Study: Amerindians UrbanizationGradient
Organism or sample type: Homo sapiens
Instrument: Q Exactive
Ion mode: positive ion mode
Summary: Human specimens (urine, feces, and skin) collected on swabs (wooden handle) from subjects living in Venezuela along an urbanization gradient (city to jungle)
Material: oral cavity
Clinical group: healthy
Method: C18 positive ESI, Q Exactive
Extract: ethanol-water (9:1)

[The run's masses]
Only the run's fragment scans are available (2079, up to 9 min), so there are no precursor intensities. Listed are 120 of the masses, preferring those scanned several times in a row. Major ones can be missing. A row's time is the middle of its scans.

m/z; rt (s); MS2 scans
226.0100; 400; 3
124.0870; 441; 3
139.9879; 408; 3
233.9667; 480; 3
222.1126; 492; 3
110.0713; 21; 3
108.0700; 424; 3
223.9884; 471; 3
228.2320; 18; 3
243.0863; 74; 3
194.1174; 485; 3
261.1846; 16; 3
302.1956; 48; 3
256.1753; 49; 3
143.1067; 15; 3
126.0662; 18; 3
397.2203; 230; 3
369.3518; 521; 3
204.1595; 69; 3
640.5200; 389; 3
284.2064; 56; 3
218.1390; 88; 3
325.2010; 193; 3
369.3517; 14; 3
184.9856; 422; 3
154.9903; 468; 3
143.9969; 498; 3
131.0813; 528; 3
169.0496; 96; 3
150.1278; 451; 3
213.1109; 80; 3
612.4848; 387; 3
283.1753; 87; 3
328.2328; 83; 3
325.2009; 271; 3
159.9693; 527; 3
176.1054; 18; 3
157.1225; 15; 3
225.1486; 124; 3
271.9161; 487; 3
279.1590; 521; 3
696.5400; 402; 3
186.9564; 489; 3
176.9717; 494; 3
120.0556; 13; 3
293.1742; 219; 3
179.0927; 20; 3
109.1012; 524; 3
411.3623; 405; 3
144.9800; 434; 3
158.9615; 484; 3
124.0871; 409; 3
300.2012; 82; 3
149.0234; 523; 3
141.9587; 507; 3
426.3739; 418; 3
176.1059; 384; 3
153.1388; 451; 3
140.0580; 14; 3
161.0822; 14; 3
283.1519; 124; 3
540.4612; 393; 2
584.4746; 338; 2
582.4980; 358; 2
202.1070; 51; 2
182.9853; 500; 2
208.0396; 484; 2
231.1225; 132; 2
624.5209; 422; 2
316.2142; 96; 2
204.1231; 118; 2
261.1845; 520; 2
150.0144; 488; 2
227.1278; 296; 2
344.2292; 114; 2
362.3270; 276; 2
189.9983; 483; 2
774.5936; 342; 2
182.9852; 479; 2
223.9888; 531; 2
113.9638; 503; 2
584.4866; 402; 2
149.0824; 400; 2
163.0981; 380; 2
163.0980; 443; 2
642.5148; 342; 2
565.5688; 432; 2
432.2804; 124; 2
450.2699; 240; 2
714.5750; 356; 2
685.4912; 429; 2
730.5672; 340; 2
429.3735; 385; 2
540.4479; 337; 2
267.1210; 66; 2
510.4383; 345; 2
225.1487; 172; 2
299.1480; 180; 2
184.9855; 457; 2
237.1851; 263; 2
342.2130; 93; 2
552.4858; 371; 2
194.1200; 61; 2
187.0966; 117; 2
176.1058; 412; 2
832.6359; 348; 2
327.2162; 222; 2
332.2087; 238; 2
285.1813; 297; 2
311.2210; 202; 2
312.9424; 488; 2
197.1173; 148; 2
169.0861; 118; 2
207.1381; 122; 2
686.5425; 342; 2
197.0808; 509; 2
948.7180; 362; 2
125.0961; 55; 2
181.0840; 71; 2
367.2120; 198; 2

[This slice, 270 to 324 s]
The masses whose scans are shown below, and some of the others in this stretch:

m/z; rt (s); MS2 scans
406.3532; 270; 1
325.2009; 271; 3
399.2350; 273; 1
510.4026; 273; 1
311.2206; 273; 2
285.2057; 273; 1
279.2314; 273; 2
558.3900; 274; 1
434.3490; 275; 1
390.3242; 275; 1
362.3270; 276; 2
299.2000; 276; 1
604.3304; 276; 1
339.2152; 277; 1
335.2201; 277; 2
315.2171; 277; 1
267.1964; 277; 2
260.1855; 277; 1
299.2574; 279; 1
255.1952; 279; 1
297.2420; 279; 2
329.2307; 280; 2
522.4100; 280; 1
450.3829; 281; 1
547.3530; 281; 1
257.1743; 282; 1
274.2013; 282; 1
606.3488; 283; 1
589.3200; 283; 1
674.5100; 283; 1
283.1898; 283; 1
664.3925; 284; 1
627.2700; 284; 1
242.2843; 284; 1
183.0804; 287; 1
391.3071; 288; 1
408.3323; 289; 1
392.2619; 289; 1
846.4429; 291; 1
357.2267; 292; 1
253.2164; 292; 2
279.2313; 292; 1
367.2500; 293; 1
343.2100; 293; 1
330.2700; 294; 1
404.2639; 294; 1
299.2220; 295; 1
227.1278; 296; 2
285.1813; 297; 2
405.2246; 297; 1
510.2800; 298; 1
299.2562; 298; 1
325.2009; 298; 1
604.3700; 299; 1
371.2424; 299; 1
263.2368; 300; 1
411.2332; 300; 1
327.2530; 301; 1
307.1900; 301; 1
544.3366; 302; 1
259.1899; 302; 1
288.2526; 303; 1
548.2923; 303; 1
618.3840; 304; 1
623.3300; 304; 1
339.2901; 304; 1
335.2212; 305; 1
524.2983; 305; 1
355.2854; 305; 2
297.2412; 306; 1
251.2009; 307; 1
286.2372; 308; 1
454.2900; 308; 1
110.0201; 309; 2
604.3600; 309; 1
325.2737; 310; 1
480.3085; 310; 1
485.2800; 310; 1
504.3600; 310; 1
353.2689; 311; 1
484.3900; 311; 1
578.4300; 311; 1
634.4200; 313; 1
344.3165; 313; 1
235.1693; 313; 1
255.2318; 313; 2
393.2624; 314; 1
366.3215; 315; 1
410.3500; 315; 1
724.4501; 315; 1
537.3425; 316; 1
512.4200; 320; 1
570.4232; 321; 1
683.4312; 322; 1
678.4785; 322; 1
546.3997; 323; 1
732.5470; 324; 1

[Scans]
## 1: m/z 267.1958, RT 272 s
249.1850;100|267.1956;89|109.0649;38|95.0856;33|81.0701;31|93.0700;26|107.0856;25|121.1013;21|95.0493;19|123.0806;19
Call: The ion is C16H27O3+. Estimated probability 1.00.
Peaks: 267.1956: C16H27O3+ (precursor); 249.1850: C16H25O2+ (loss of H2O); 123.0806: C8H11O+; 109.0649: C7H9O+; 107.0856: C8H11+; 95.0856: C7H11+; 95.0493: C6H7O+; 93.0700: C7H9+; 81.0701: C6H9+

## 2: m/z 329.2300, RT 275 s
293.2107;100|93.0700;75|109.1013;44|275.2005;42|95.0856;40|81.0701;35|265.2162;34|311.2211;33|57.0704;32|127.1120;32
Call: Ion C18H33O5+, likely [M+H]+ of C18H32O5; structure open. Estimated probability 0.90.
Peaks: 311.2211: C18H31O4+ (loss of H2O); 293.2107: C18H29O3+ (loss of 2 H2O); 275.2005: C18H27O2+ (loss of 3 H2O); 265.2162: C17H29O2+ (loss of CH2O2 + H2O); 127.1120: C8H15O+; 109.1013: C8H13+; 95.0856: C7H11+; 93.0700: C7H9+; 81.0701: C6H9+; 57.0704: C4H9+

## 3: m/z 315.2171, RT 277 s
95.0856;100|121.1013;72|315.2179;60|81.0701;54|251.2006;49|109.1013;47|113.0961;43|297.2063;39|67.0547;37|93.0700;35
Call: The ion is C17H31O5+. Estimated probability 1.00.
Peaks: 315.2179: C17H31O5+ (precursor); 297.2063: C17H29O4+ (loss of H2O); 251.2006: C16H27O2+ (loss of CH2O2 + H2O); 113.0961: C7H13O+; 109.1013: C8H13+; 95.0856: C7H11+; 93.0700: C7H9+; 81.0701: C6H9+; 67.0547: C5H7+

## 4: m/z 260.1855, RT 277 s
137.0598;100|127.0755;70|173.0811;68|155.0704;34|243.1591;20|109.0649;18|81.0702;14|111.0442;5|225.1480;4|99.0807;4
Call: Ion C13H26NO4+, likely [M+NH4]+ of C13H22O4; structure open. Estimated probability 0.99.
Peaks: 243.1591: C13H23O4+ (loss of NH3); 225.1480: C13H21O3+ (loss of H2O + NH3); 173.0811: C8H13O4+ (loss of C5H13N); 137.0598: C8H9O2+; 127.0755: C7H11O2+; 111.0442: C6H7O2+; 109.0649: C7H9O+; 99.0807: C6H11O+; 81.0702: C6H9+

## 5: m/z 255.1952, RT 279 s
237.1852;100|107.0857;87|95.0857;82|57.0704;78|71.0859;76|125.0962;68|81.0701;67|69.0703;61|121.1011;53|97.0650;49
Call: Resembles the [M+H-H2O]+ spectrum of 8-hydroxy-8-(3-octyloxiran-2-yl)octanoic acid (CCCCCCCCC1OC1C(O)CCCCCCC(=O)O, m/z 297.2424); the precursor differs by -C3H6. 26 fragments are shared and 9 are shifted. That gives C15H27O3+. Treat the relationship as a lead only.
Peaks: 237.1852: C15H25O2+ (loss of H2O); 107.0857: C8H11+; 97.0650: C6H9O+; 95.0857: C7H11+; 81.0701: C6H9+; 71.0859: C5H11+; 69.0703: C5H9+; 57.0704: C4H9+

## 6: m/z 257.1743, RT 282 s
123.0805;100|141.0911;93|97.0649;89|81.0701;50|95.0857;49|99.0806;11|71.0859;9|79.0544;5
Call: The ion is C14H25O4+. Estimated probability 0.99.
Peaks: 141.0911: C8H13O2+; 123.0805: C8H11O+; 99.0806: C6H11O+; 97.0649: C6H9O+; 95.0857: C7H11+; 81.0701: C6H9+; 79.0544: C6H7+; 71.0859: C5H11+

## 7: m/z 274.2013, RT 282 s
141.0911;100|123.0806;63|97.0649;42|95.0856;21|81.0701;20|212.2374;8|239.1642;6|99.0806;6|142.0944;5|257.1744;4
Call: The ion is C14H28NO4+. Estimated probability 1.00.
Peaks: 257.1744: C14H25O4+ (loss of NH3); 239.1642: C14H23O3+ (loss of H2O + NH3); 141.0911: C8H13O2+; 123.0806: C8H11O+; 99.0806: C6H11O+; 97.0649: C6H9O+; 95.0856: C7H11+; 81.0701: C6H9+

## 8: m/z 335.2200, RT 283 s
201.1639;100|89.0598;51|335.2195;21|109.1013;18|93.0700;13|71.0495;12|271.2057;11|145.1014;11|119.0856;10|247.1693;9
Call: Ion C20H31O4+, likely [M+H]+ of C20H30O4; structure open. Estimated probability 0.95.
Possible structures for C20H30O4 [M+H]+ (probability): CC(C)C1(O)C=C2C(=O)CC3C(C)(C(=O)O)CCCC3(C)C2CC1, p=0.08; CC1(C(=O)O)CCCC2(C)C3CC4OC(C)(C)C4(O)C=C3CCC12, p=0.04; other, p=0.88
Peaks: 335.2195: C20H31O4+ (precursor); 271.2057: C19H27O+ (loss of CH2O2 + H2O); 247.1693: C16H23O2+ (loss of C4H8O2); 201.1639: C15H21+; 145.1014: C11H13+; 119.0856: C9H11+; 109.1013: C8H13+; 93.0700: C7H9+; 71.0495: C4H7O+

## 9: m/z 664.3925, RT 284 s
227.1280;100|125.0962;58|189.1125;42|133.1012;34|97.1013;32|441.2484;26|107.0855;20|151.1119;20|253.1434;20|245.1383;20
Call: Ion C32H58NO13+, likely [M+NH4]+ of C32H54O13; structure open. Estimated probability 0.98.
Peaks: 441.2484: C23H37O8+; 253.1434: C14H21O4+; 245.1383: C12H21O5+; 227.1280: C12H19O4+; 189.1125: C9H17O4+; 151.1119: C10H15O+; 133.1012: C10H13+; 107.0855: C8H11+; 97.1013: C7H13+

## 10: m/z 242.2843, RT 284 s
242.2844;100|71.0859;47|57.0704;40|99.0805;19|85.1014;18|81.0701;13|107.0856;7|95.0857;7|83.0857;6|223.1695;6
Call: The ion is C16H36N+. Estimated probability 1.00.
Peaks: 242.2844: C16H36N+ (precursor); 85.1014: C6H13+; 83.0857: C6H11+; 71.0859: C5H11+; 57.0704: C4H9+

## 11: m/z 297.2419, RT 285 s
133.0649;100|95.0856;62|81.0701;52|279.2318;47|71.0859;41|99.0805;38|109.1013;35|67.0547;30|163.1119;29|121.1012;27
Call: The ion is C18H33O3+. Estimated probability 1.00.
Peaks: 279.2318: C18H31O2+ (loss of H2O); 163.1119: C11H15O+; 133.0649: C9H9O+; 109.1013: C8H13+; 99.0805: C6H11O+; 95.0856: C7H11+; 81.0701: C6H9+; 71.0859: C5H11+; 67.0547: C5H7+

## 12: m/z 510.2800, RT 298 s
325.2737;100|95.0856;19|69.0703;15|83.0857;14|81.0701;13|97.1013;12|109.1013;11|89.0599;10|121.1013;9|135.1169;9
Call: The ion is C23H45NO9P+. Estimated probability 0.94. Class: Glycerophospholipids.
Peaks: 325.2737: C20H37O3+; 135.1169: C10H15+; 109.1013: C8H13+; 97.1013: C7H13+; 95.0856: C7H11+; 89.0599: C4H9O2+; 83.0857: C6H11+; 81.0701: C6H9+; 69.0703: C5H9+

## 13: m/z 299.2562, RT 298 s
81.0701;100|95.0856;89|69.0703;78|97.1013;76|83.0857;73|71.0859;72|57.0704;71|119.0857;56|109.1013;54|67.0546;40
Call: The ion is C18H35O3+. Estimated probability 1.00.
Peaks: 119.0857: C9H11+; 109.1013: C8H13+; 97.1013: C7H13+; 95.0856: C7H11+; 83.0857: C6H11+; 81.0701: C6H9+; 71.0859: C5H11+; 69.0703: C5H9+; 67.0546: C5H7+; 57.0704: C4H9+

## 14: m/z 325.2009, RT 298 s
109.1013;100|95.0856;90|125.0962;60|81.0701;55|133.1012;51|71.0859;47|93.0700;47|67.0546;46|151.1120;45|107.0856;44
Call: Ion formula probably C18H29O5+. Estimated probability 0.85.
Peaks: 151.1120: C10H15O+; 133.1012: C10H13+; 109.1013: C8H13+; 107.0856: C8H11+; 95.0856: C7H11+; 93.0700: C7H9+; 81.0701: C6H9+; 71.0859: C5H11+; 67.0546: C5H7+

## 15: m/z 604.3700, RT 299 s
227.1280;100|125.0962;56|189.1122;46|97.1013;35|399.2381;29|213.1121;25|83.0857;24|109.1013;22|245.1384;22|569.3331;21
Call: Ion C30H54NO11+, likely [M+NH4]+ of C30H50O11; structure open. Estimated probability 0.99. Class: Glycerolipids.
Peaks: 569.3331: C30H49O10+ (loss of H2O + NH3); 399.2381: C21H35O7+; 245.1384: C12H21O5+; 227.1280: C12H19O4+; 213.1121: C11H17O4+; 189.1122: C9H17O4+; 109.1013: C8H13+; 97.1013: C7H13+; 83.0857: C6H11+

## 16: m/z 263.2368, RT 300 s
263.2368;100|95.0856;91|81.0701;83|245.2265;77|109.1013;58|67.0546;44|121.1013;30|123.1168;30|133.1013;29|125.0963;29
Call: The ion is C18H31O+. Estimated probability 1.00. Class: Fatty Acyls.
Peaks: 263.2368: C18H31O+ (precursor); 245.2265: C18H29+ (loss of H2O); 133.1013: C10H13+; 123.1168: C9H15+; 109.1013: C8H13+; 95.0856: C7H11+; 81.0701: C6H9+; 67.0546: C5H7+

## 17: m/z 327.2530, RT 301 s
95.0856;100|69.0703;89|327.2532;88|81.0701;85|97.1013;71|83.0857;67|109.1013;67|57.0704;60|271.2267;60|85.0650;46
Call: The ion is C19H35O4+. Estimated probability 1.00.
Peaks: 327.2532: C19H35O4+ (precursor); 271.2267: C16H31O3+ (loss of C3H4O); 109.1013: C8H13+; 97.1013: C7H13+; 95.0856: C7H11+; 85.0650: C5H9O+; 83.0857: C6H11+; 81.0701: C6H9+; 69.0703: C5H9+; 57.0704: C4H9+

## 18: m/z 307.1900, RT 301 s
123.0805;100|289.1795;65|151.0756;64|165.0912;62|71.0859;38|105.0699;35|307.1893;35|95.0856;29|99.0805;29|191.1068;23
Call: The ion is C18H27O4+. Estimated probability 1.00.
Peaks: 307.1893: C18H27O4+ (precursor); 289.1795: C18H25O3+ (loss of H2O); 191.1068: C12H15O2+; 165.0912: C10H13O2+; 151.0756: C9H11O2+; 123.0805: C8H11O+; 105.0699: C8H9+; 99.0805: C6H11O+; 95.0856: C7H11+; 71.0859: C5H11+

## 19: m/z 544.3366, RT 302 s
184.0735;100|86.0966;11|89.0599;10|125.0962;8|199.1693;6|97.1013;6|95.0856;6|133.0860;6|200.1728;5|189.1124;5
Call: [M+H]+ of LPC 20:4, C28H50NO7P (rule-based lipid annotation). The chain is known only by its carbons and double bonds.
Peaks: 199.1693: C12H23O2+; 189.1124: C9H17O4+; 184.0735: C5H15NO4P+; 97.1013: C7H13+; 95.0856: C7H11+; 86.0966: C5H12N+

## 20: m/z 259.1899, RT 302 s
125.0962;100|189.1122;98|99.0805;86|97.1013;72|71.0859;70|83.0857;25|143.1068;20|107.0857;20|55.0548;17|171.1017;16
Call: Ion C14H27O4+, likely [M+H]+ of C14H26O4; structure open. Estimated probability 0.98. Class: Fatty Acyls.
Possible structures for C14H26O4 [M+H]+ (probability): 9-(3-methylbutoxy)-9-oxononanoic acid, CC(C)CCOC(=O)CCCCCCCC(=O)O, p=0.34; 9-oxo-9-pentoxynonanoic acid, CCCCCOC(=O)CCCCCCCC(=O)O, p=0.14; 8-hexanoyloxyoctanoic acid, CCCCCC(=O)OCCCCCCCC(=O)O (in silico), p=0.04; other, p=0.48
Peaks: 189.1122: C9H17O4+ (loss of C5H10); 171.1017: C9H15O3+ (loss of C5H12O); 143.1068: C8H15O2+; 107.0857: C8H11+; 99.0805: C6H11O+; 97.1013: C7H13+; 83.0857: C6H11+; 71.0859: C5H11+; 55.0548: C4H7+

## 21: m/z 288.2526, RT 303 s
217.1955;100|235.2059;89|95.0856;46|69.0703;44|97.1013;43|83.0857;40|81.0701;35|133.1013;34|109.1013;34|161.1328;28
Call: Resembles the [M+NH4]+ spectrum of Nephrosteranic acid (CCCCCCCCCCCC1OC(=O)C(C)C1C(=O)O, m/z 316.2482); the precursor differs by -CO. (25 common, 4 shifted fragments) So [M+NH4]+ of C16H30O3. The link is tentative.
Peaks: 235.2059: C16H27O+ (loss of 2 H2O + NH3); 217.1955: C16H25+; 133.1013: C10H13+; 109.1013: C8H13+; 97.1013: C7H13+; 95.0856: C7H11+; 83.0857: C6H11+; 81.0701: C6H9+; 69.0703: C5H9+

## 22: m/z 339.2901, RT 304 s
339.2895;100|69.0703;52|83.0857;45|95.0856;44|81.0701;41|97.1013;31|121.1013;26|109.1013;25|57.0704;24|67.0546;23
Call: The ion is C21H39O3+. Estimated probability 1.00. Class: Glycerolipids. May be an in-source fragment.
Peaks: 339.2895: C21H39O3+ (precursor); 109.1013: C8H13+; 97.1013: C7H13+; 95.0856: C7H11+; 83.0857: C6H11+; 81.0701: C6H9+; 69.0703: C5H9+; 67.0546: C5H7+; 57.0704: C4H9+

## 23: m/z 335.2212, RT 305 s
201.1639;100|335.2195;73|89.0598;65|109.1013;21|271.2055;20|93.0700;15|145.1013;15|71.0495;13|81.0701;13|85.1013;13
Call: Ion C20H31O4+, likely [M+H]+ of C20H30O4; structure open. Estimated probability 0.94.
Possible structures for C20H30O4 [M+H]+ (probability): CC(C)C1(O)C=C2C(=O)CC3C(C)(C(=O)O)CCCC3(C)C2CC1, p=0.08; CC1(C(=O)O)CCCC2(C)C3CC4OC(C)(C)C4(O)C=C3CCC12, p=0.04; other, p=0.88
Peaks: 335.2195: C20H31O4+ (precursor); 271.2055: C19H27O+ (loss of CH2O2 + H2O); 201.1639: C15H21+; 145.1013: C11H13+; 109.1013: C8H13+; 93.0700: C7H9+; 85.1013: C6H13+; 81.0701: C6H9+; 71.0495: C4H7O+

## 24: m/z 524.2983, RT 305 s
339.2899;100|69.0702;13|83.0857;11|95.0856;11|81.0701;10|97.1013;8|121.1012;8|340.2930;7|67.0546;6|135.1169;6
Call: The ion is C24H47NO9P+. Estimated probability 1.00. Class: Glycerophospholipids.
Peaks: 339.2899: C21H39O3+; 135.1169: C10H15+; 97.1013: C7H13+; 95.0856: C7H11+; 83.0857: C6H11+; 81.0701: C6H9+; 69.0702: C5H9+; 67.0546: C5H7+

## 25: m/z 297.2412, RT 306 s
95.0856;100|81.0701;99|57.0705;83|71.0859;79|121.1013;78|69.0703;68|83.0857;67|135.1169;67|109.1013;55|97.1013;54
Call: The ion is C18H33O3+. Estimated probability 1.00.
Peaks: 135.1169: C10H15+; 109.1013: C8H13+; 97.1013: C7H13+; 95.0856: C7H11+; 83.0857: C6H11+; 81.0701: C6H9+; 71.0859: C5H11+; 69.0703: C5H9+; 57.0705: C4H9+

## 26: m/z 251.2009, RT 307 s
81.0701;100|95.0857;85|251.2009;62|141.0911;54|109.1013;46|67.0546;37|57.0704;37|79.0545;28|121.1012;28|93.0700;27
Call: The ion is C16H27O2+. Estimated probability 1.00.
Peaks: 251.2009: C16H27O2+ (precursor); 141.0911: C8H13O2+; 109.1013: C8H13+; 95.0857: C7H11+; 93.0700: C7H9+; 81.0701: C6H9+; 79.0545: C6H7+; 67.0546: C5H7+; 57.0704: C4H9+

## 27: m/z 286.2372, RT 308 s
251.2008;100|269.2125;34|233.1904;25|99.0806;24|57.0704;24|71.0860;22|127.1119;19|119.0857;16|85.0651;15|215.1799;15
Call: The ion is C16H32NO3+. Estimated probability 1.00.
Peaks: 269.2125: C16H29O3+ (loss of NH3); 251.2008: C16H27O2+ (loss of H2O + NH3); 233.1904: C16H25O+ (loss of 2 H2O + NH3); 215.1799: C16H23+; 127.1119: C8H15O+; 119.0857: C9H11+; 99.0806: C6H11O+; 85.0651: C5H9O+; 71.0860: C5H11+; 57.0704: C4H9+

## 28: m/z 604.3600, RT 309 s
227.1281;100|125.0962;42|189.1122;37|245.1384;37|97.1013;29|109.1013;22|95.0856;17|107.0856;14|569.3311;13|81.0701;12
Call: Ranked ion formulas (unconfirmed): C30H55NO9P+, score 0.30; C32H50N3O8+, score 0.08. Low-mass fragments fit 109.1013 C8H13+, 107.0856 C8H11+, 97.1013 C7H13+, 95.0856 C7H11+, 81.0701 C6H9+.

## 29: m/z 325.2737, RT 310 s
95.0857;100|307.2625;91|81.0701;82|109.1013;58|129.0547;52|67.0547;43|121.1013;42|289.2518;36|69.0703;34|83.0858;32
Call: The ion is C20H37O3+. Estimated probability 1.00.
Peaks: 307.2625: C20H35O2+ (loss of H2O); 289.2518: C20H33O+ (loss of 2 H2O); 129.0547: C6H9O3+; 109.1013: C8H13+; 95.0857: C7H11+; 83.0858: C6H11+; 81.0701: C6H9+; 69.0703: C5H9+; 67.0547: C5H7+

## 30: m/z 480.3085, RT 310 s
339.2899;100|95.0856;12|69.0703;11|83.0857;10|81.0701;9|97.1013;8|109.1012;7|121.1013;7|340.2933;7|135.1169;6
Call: Level 3: LPE 18:1 | C23H46NO7P | [M+H]+. The chain is known only by its carbons and double bonds.
Peaks: 339.2899: C21H39O3+; 135.1169: C10H15+; 109.1012: C8H13+; 97.1013: C7H13+; 95.0856: C7H11+; 83.0857: C6H11+; 81.0701: C6H9+; 69.0703: C5H9+

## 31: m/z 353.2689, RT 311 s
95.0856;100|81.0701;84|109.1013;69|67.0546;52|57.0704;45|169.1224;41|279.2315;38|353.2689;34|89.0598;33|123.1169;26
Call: Ion C21H37O4+, likely [M+H]+ of C21H36O4; structure open. Estimated probability 0.84.
Peaks: 353.2689: C21H37O4+ (precursor); 279.2315: C18H31O2+ (loss of C3H6O2); 169.1224: C10H17O2+; 123.1169: C9H15+; 109.1013: C8H13+; 95.0856: C7H11+; 81.0701: C6H9+; 67.0546: C5H7+; 57.0704: C4H9+

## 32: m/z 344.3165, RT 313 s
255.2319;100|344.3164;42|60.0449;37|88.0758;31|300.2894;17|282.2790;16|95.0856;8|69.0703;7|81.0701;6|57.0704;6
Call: Ion C20H42NO3+, likely [M+H]+ of C20H41NO3; structure open. Estimated probability 0.77.
Peaks: 344.3164: C20H42NO3+ (precursor); 300.2894: C18H38NO2+ (loss of C2H4O); 282.2790: C18H36NO+ (loss of C2H6O2); 255.2319: C16H31O2+ (loss of C4H11NO); 95.0856: C7H11+; 88.0758: C4H10NO+; 81.0701: C6H9+; 69.0703: C5H9+; 60.0449: C2H6NO+; 57.0704: C4H9+

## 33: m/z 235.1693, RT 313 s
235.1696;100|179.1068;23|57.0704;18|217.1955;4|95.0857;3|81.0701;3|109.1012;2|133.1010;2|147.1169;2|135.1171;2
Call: Ion C15H23O2+, likely [M+H]+ of C15H22O2; structure open. Estimated probability 0.99.
Possible structures for C15H22O2 [M+H]+ (probability): 3,5-Ditert-butyl-4-hydroxybenzaldehyde, CC(C)(C)c1cc(C=O)cc(C(C)(C)C)c1O, p=0.19; 3,5-Di-tert-butylsalicylaldehyde, CC(C)(C)c1cc(C=O)c(O)c(C(C)(C)C)c1, p=0.13; 3,5-Di-tert-butylbenzoic acid, CC(C)(C)c1cc(C(=O)O)cc(C(C)(C)C)c1, p=0.04; other, p=0.64
Peaks: 235.1696: C15H23O2+ (precursor); 179.1068: C11H15O2+ (loss of C4H8); 147.1169: C11H15+ (loss of C4H8O2); 135.1171: C10H15+; 133.1010: C10H13+; 109.1012: C8H13+; 95.0857: C7H11+; 81.0701: C6H9+; 57.0704: C4H9+

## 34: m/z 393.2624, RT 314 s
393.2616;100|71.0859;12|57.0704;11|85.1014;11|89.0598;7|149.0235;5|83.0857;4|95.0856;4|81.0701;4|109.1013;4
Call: Likely the lipid MG 18:2;O (C21H38O5, [M+Na]+). Estimated probability 0.76.
Peaks: 393.2616: C21H38NaO5+ (precursor); 109.1013: C8H13+; 95.0856: C7H11+; 85.1014: C6H13+; 83.0857: C6H11+; 81.0701: C6H9+; 71.0859: C5H11+; 57.0704: C4H9+

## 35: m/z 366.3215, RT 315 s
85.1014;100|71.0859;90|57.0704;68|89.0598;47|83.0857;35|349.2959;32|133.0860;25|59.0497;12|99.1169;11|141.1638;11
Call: Ion C19H44NO5+, likely [M+NH4]+ of C19H40O5; structure open. Estimated probability 0.93. Class: Organooxygen compounds.
Peaks: 349.2959: C19H41O5+ (loss of NH3); 141.1638: C10H21+; 99.1169: C7H15+; 85.1014: C6H13+; 83.0857: C6H11+; 71.0859: C5H11+; 59.0497: C3H7O+; 57.0704: C4H9+

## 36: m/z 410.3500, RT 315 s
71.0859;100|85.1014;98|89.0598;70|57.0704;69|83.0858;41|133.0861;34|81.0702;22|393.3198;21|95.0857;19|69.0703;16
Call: Ion C21H48NO6+, likely [M+NH4]+ of C21H44O6; structure open. Estimated probability 0.99. Class: Organooxygen compounds.
Peaks: 393.3198: C21H45O6+ (loss of NH3); 95.0857: C7H11+; 85.1014: C6H13+; 83.0858: C6H11+; 81.0702: C6H9+; 71.0859: C5H11+; 69.0703: C5H9+; 57.0704: C4H9+

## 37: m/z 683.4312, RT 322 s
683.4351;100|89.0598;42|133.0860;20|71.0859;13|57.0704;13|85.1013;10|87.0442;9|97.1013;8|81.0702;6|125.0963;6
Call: Ion formula probably C35H64NaO11+. Another ion of the same compound would help confirm this. Estimated probability 0.53.
Peaks: 683.4351: C35H64NaO11+ (precursor); 133.0860: C6H13O3+; 97.1013: C7H13+; 89.0598: C4H9O2+; 87.0442: C4H7O2+; 85.1013: C6H13+; 81.0702: C6H9+; 71.0859: C5H11+; 57.0704: C4H9+

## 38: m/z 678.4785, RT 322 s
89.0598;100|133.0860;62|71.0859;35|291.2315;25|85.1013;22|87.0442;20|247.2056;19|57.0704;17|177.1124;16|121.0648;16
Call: [M+NH4]+ of C35H64O11; a weak lead is CCCCCCCCCc1ccc(OCCOCCOCCOCCOCCOCCOCCOCCOCCOCCO)cc1 or something close to it. Estimated probability 0.52.
Possible structures for C35H64O11 [M+NH4]+ (probability): CCCCCCCCCc1ccc(OCCOCCOCCOCCOCCOCCOCCOCCOCCOCCO)cc1, p=0.18; CCCCCCC(C)(C)c1ccc(OCCOCCOCCOCCOCCOCCOCCOCCOCCOCCO)cc1, p=0.14; CC(C)CC(C)CC(C)c1ccc(OCCOCCOCCOCCOCCOCCOCCOCCOCCOCCO)cc1, p=0.06; other, p=0.62
Peaks: 291.2315: C19H31O2+; 247.2056: C17H27O+; 177.1124: C8H17O4+; 133.0860: C6H13O3+; 121.0648: C8H9O+; 89.0598: C4H9O2+; 87.0442: C4H7O2+; 85.1013: C6H13+; 71.0859: C5H11+; 57.0704: C4H9+

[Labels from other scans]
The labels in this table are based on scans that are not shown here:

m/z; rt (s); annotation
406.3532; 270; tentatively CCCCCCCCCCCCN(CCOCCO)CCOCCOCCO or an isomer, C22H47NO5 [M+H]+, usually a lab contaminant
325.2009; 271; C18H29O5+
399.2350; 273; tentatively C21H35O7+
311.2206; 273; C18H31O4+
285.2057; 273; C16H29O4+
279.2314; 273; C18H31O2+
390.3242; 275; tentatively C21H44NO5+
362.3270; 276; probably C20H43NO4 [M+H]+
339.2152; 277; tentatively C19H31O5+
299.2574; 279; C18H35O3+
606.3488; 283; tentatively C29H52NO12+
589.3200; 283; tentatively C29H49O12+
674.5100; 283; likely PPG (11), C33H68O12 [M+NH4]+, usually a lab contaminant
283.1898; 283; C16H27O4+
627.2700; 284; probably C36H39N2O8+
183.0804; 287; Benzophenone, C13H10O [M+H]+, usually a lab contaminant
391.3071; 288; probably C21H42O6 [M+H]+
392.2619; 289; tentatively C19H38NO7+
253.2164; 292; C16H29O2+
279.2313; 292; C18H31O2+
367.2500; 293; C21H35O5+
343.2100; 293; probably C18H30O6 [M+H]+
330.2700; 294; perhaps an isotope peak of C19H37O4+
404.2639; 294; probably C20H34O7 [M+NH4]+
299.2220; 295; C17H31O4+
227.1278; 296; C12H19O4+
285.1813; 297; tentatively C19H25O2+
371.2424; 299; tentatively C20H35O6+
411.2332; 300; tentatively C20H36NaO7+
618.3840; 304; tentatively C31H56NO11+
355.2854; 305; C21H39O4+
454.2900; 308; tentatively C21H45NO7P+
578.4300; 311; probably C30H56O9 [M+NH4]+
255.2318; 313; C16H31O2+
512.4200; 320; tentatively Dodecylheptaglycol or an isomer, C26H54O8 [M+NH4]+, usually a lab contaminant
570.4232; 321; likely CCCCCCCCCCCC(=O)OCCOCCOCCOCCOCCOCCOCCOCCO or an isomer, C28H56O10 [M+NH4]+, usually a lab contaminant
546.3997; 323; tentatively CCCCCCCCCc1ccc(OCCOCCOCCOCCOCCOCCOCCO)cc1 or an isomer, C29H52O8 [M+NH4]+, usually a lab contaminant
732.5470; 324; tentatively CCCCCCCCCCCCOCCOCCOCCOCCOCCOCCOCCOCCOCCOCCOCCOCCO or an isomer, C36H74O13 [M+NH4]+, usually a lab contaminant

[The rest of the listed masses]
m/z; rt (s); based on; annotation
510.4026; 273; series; probably an ethoxylated polymer, in a series with steps of C2H4O
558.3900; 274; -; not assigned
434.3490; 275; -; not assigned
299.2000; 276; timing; probably [M+H-2H2O]+ of the molecule that gives 335.2201 (C20H30O4)
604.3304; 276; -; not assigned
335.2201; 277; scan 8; probably C20H30O4 [M+H]+
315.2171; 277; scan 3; C17H31O5+
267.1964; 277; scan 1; C16H27O3+
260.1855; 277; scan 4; probably C13H22O4 [M+NH4]+
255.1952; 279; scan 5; C15H27O3+
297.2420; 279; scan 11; C18H33O3+
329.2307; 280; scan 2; probably C18H32O5 [M+H]+
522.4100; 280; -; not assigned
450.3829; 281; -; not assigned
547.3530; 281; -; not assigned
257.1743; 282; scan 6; C14H25O4+
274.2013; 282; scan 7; C14H28NO4+
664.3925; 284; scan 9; probably C32H54O13 [M+NH4]+
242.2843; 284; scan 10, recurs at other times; C16H36N+ (perhaps background, or a peak's tail)
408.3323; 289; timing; probably [M+NH4]+ of the molecule that gives 391.3071 (C21H42O6)
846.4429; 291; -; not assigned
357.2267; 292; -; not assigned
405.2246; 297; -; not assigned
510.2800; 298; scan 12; C23H45NO9P+
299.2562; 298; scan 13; C18H35O3+
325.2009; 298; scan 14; tentatively C18H29O5+
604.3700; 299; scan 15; probably C30H50O11 [M+NH4]+
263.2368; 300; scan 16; C18H31O+
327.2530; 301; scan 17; C19H35O4+
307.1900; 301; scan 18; C18H27O4+
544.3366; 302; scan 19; LPC 20:4, C28H50NO7P [M+H]+
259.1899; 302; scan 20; probably C14H26O4 [M+H]+
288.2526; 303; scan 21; probably C16H30O3 [M+NH4]+
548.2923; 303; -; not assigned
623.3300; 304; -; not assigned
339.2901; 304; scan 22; C21H39O3+
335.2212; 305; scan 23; probably C20H30O4 [M+H]+
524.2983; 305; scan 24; C24H47NO9P+
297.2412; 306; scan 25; C18H33O3+
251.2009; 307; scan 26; C16H27O2+
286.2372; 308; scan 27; C16H32NO3+
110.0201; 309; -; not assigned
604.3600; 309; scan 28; not assigned
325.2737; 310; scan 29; C20H37O3+
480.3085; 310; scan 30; LPE 18:1, C23H46NO7P [M+H]+
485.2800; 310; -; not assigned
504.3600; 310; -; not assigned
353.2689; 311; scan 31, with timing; probably [M+H-H2O]+ of the molecule that gives 393.2624 (likely MG 18:2;O)
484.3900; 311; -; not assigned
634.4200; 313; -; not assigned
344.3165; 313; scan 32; probably C20H41NO3 [M+H]+
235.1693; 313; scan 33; probably C15H22O2 [M+H]+
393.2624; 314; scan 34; likely MG 18:2;O, C21H38O5 [M+Na]+
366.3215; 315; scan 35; probably C19H40O5 [M+NH4]+
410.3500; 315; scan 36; probably C21H44O6 [M+NH4]+
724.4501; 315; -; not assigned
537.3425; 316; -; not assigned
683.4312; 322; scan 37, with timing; probably [M+Na]+ of the molecule that gives 678.4785 (C35H64O11), usually a lab contaminant
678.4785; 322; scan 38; tentatively CCCCCCCCCc1ccc(OCCOCCOCCOCCOCCOCCOCCOCCOCCOCCO)cc1 or an isomer, C35H64O11 [M+NH4]+, usually a lab contaminant

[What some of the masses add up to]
- At 277 s, 2 masses probably come from one molecule, C20H30O4: 335.2201 [M+H]+ and 299.2000 [M+H-2H2O]+.
- At 288 s, 2 masses probably come from one molecule, C21H42O6: 391.3071 [M+H]+ and 408.3323 [M+NH4]+.
- At 314 s, 2 masses probably come from one molecule, likely MG 18:2;O (C21H38O5): 393.2624 [M+Na]+ and 353.2689 [M+H-H2O]+.
- At 322 s, 2 masses probably come from one molecule, tentatively CCCCCCCCCc1ccc(OCCOCCOCCOCCOCCOCCOCCOCCOCCOCCO)cc1 or an isomer (C35H64O11), usually a lab contaminant: 678.4785 [M+NH4]+ and 683.4312 [M+Na]+.